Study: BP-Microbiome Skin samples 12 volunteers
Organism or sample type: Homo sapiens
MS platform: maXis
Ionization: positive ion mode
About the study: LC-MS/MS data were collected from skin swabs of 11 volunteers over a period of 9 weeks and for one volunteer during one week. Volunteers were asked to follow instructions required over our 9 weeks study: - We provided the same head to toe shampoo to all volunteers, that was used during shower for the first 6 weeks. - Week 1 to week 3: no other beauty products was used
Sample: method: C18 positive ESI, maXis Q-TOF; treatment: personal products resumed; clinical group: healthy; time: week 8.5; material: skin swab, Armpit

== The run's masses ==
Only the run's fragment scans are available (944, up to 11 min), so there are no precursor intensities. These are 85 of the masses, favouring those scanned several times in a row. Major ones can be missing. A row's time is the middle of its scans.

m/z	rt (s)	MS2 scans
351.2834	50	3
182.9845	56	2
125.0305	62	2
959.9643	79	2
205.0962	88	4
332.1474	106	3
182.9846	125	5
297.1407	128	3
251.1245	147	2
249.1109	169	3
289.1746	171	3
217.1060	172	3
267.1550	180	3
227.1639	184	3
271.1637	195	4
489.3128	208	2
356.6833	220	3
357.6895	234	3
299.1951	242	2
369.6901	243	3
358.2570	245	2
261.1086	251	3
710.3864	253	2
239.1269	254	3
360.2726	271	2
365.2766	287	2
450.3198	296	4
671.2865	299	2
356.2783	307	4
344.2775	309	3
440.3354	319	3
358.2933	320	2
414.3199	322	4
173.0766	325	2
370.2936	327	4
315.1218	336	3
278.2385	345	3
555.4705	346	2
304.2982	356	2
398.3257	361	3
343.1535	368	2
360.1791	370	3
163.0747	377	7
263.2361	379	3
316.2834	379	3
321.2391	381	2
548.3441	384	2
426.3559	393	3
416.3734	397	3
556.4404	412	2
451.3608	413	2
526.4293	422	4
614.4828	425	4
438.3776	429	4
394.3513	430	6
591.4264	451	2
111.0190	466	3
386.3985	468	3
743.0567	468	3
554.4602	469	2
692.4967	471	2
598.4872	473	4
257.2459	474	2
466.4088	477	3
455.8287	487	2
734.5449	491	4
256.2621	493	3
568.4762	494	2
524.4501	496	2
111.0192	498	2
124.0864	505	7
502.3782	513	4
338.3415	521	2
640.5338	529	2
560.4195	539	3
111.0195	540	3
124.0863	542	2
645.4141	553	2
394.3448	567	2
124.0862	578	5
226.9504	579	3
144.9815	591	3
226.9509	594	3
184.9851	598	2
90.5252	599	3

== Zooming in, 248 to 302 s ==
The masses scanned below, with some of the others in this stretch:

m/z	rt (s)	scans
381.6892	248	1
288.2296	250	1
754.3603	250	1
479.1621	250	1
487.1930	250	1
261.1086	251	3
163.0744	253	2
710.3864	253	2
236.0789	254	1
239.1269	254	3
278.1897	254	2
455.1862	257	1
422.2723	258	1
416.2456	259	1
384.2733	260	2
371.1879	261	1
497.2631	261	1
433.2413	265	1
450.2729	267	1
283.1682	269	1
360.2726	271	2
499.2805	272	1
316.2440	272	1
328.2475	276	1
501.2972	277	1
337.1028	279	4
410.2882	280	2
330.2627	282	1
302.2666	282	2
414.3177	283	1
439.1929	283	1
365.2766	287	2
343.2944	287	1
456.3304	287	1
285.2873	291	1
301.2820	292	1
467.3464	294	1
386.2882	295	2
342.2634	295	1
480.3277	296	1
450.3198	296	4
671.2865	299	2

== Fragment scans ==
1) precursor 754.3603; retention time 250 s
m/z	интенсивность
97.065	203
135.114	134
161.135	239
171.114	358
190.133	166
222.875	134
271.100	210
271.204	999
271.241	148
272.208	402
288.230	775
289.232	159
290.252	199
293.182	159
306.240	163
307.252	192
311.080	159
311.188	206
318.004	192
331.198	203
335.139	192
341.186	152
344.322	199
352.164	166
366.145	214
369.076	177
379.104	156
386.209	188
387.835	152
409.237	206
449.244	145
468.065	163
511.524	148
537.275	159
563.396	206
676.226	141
Ion formula probably C38H60NO10S2+. This ion alone may not settle the call.
Assigned peaks: m/z 386.209 C26H28NO2+; m/z 290.252 C16H36NOS+; m/z 271.241 C20H31+; m/z 271.204 C19H27O+; m/z 161.135 C9H21S+; m/z 97.065 C6H9O+

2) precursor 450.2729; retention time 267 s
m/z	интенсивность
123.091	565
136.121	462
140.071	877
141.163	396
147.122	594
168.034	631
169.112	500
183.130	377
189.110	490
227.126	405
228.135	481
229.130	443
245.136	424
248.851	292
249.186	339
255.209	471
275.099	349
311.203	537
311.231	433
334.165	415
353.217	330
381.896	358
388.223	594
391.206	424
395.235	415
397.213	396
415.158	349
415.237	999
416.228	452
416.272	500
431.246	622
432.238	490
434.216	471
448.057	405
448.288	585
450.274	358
Ion formula probably C21H40NO9+. A better scan would help confirm this. Much of the strong signal is not assigned to this ion.

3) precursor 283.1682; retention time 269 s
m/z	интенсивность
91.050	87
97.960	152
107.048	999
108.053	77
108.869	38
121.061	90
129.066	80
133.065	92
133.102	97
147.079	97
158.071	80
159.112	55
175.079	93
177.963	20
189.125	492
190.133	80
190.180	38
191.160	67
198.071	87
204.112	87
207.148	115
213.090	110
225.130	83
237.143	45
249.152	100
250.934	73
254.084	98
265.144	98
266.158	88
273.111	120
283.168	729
Ion formula probably C19H23O2+.
Assigned peaks: m/z 283.168 C19H23O2+ precursor; m/z 213.090 C14H13O2+ (loss of C5H10); m/z 147.079 C10H11O+ (loss of C9H12O); m/z 133.102 C10H13+ (loss of C9H10O2); m/z 133.065 C9H9O+ (loss of C10H14O); m/z 107.048 C7H7O+ (loss of C12H16O)

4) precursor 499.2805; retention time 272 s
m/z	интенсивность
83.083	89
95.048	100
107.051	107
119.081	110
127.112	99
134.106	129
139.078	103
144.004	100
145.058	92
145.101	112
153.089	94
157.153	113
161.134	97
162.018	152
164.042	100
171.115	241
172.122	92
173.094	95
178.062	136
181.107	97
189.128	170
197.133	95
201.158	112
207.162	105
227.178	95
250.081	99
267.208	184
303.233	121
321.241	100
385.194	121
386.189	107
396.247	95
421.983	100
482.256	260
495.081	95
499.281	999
Tentatively Leukotriene D-3, CCCCCCCCC=CC=CC=CC(SCC(N)C(=O)NCC(=O)O)C(O)CCCC(=O)O or a related isomer (C25H42N2O6S, [M+H]+). A better scan would help confirm this.
Assigned peaks: m/z 499.281 C25H43N2O6S+ precursor; m/z 482.256 C25H40NO6S+ (loss of NH3); m/z 385.194 C22H29N2O2S+; m/z 321.241 C20H33O3+ (loss of C5H10N2O3S); m/z 267.208 C15H27N2O2+; m/z 227.178 C17H23+; m/z 201.158 C10H21N2O2+; m/z 197.133 C15H17+; m/z 189.128 C13H17O+; m/z 181.107 C7H17O5+; m/z 161.134 C12H17+; m/z 153.089 C9H13O2+; m/z 145.101 C11H13+; m/z 127.112 C8H15O+; m/z 119.081 C4H11N2O2+; m/z 107.051 C4H11OS+; m/z 95.048 C6H7O+

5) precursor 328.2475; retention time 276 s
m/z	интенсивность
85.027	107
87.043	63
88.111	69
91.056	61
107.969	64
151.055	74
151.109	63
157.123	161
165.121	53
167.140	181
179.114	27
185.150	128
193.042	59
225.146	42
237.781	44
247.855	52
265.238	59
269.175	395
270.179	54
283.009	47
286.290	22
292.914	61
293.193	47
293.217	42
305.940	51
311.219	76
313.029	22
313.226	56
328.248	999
Tentatively the lipid CAR 11:1 (C18H33NO4, [M+H]+).

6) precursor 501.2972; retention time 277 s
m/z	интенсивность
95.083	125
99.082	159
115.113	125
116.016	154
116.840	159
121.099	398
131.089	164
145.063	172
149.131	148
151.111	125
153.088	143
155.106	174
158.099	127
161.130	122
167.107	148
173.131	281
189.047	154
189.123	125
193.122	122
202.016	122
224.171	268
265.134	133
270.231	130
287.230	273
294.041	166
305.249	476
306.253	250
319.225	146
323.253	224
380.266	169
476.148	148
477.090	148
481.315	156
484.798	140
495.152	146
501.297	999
Fragments with one fitting formula: 115.113 C7H15O+, 99.082 C6H11O+.

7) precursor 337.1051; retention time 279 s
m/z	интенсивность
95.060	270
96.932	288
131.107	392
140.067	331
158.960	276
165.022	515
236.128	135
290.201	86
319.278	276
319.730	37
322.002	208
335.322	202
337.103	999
Ion formula probably C18H18NaO5+. This ion alone may not settle the call. Much of the strong signal is not assigned to this ion.

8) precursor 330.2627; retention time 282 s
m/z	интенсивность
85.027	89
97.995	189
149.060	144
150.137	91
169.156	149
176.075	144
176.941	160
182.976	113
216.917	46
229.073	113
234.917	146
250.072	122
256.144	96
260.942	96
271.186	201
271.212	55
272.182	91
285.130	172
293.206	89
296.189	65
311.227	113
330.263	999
Ion formula probably C18H36NO4+. A better scan would help confirm this. Much of the strong signal is not assigned to this ion.

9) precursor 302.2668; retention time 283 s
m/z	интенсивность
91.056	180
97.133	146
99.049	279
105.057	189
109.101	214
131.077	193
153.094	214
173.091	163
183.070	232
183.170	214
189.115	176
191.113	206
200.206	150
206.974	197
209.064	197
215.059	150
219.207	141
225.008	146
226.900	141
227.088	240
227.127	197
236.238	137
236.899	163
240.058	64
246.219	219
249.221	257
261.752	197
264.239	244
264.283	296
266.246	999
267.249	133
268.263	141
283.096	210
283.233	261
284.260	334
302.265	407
Ion formula C17H36NO3+; adduct and structure open. A better scan would help confirm this. Much of the strong signal is not assigned to this ion.

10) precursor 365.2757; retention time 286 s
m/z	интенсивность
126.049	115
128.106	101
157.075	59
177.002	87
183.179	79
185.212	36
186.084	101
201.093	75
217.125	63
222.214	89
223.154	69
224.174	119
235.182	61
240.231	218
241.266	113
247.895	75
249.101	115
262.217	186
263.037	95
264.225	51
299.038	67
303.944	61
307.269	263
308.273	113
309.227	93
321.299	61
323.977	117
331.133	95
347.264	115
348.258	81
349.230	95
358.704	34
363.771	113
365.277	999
Ion formula probably C19H38N2NaO3+. A better scan would help confirm this.

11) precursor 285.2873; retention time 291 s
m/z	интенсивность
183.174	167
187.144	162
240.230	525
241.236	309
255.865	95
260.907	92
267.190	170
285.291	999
Ion formula C17H37N2O+; adduct and structure open. A better scan would help confirm this.

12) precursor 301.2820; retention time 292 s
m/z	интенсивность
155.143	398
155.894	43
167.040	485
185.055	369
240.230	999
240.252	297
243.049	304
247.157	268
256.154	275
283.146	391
Ion formula probably C17H37N2O2+. A better scan would help confirm this. Much of the strong signal is not assigned to this ion.

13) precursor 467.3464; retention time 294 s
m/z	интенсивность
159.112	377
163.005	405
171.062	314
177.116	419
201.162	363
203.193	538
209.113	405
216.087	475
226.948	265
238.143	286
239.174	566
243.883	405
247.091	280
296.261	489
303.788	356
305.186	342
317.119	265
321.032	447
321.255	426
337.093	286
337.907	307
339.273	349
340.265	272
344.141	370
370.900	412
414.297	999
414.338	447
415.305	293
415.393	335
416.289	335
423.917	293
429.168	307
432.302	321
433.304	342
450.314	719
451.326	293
Ion formula C26H47N2O5+; adduct and structure open. A better scan would help confirm this.

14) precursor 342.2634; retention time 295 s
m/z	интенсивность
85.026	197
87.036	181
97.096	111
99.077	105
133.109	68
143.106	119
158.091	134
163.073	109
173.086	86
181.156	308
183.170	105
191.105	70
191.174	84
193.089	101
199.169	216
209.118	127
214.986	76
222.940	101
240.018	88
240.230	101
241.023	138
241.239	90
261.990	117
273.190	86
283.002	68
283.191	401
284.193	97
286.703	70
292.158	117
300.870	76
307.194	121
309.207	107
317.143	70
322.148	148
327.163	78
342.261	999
Ion formula probably C19H36NO4+. Much of the strong signal is not assigned to this ion.

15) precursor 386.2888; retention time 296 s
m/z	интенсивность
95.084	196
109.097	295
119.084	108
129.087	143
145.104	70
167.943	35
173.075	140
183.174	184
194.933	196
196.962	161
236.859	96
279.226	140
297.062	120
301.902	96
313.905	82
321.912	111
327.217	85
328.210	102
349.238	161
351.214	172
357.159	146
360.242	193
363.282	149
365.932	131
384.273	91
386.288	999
Ion formula probably C21H40NO5+. A better scan would help confirm this. Much of the strong signal is not assigned to this ion.

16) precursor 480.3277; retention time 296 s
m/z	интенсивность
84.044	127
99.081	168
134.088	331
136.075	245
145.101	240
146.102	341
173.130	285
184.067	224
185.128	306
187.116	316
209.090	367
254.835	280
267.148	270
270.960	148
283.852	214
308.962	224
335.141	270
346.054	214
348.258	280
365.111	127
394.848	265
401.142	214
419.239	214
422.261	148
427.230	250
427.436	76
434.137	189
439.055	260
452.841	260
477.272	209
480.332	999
Fragments with one fitting formula: 145.101 C11H13+, 84.044 C4H6NO+. Often a marker: 84.044 (glutamate or glutamine fragment); isomers are possible.

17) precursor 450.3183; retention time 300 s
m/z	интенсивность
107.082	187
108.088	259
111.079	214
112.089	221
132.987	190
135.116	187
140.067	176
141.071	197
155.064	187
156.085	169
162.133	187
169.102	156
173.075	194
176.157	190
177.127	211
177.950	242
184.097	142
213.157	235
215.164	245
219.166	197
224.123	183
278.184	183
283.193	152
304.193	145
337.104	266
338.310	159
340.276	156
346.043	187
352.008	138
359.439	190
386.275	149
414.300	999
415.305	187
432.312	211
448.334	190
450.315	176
Ion formula C26H44NO5+; adduct and structure open. A better scan would help confirm this. Much of the strong signal is not assigned to this ion.

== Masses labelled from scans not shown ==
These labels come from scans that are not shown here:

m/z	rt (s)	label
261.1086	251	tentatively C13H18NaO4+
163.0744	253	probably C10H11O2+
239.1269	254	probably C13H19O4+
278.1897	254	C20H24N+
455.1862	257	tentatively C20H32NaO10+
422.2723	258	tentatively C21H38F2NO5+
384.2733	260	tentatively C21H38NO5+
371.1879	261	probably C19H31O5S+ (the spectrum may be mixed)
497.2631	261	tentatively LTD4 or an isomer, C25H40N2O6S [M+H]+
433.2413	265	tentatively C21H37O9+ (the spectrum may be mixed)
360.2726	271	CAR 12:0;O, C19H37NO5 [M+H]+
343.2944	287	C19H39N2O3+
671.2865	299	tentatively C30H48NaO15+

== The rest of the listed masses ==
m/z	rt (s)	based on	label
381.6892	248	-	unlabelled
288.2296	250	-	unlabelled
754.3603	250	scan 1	tentatively C38H60NO10S2+
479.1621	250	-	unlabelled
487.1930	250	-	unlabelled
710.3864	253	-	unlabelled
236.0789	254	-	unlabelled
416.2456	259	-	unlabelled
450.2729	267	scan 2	tentatively C21H40NO9+ (the spectrum may be mixed)
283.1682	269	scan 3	tentatively C19H23O2+
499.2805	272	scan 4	tentatively Leukotriene D-3 or an isomer, C25H42N2O6S [M+H]+
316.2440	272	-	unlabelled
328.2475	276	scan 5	tentatively CAR 11:1, C18H33NO4 [M+H]+
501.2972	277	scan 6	unlabelled
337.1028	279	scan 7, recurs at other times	tentatively C18H18NaO5+ (the spectrum may be mixed) (perhaps background, or a peak's tail)
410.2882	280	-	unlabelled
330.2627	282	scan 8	tentatively C18H36NO4+ (the spectrum may be mixed)
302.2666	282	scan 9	probably C17H36NO3+ (the spectrum may be mixed)
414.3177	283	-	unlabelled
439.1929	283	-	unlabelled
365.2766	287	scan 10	tentatively C19H38N2NaO3+
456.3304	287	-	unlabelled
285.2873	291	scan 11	probably C17H37N2O+
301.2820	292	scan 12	tentatively C17H37N2O2+ (the spectrum may be mixed)
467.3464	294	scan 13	probably C26H47N2O5+
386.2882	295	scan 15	tentatively C21H40NO5+ (the spectrum may be mixed)
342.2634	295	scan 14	tentatively C19H36NO4+ (the spectrum may be mixed)
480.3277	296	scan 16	unlabelled
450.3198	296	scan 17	probably C26H44NO5+ (the spectrum may be mixed)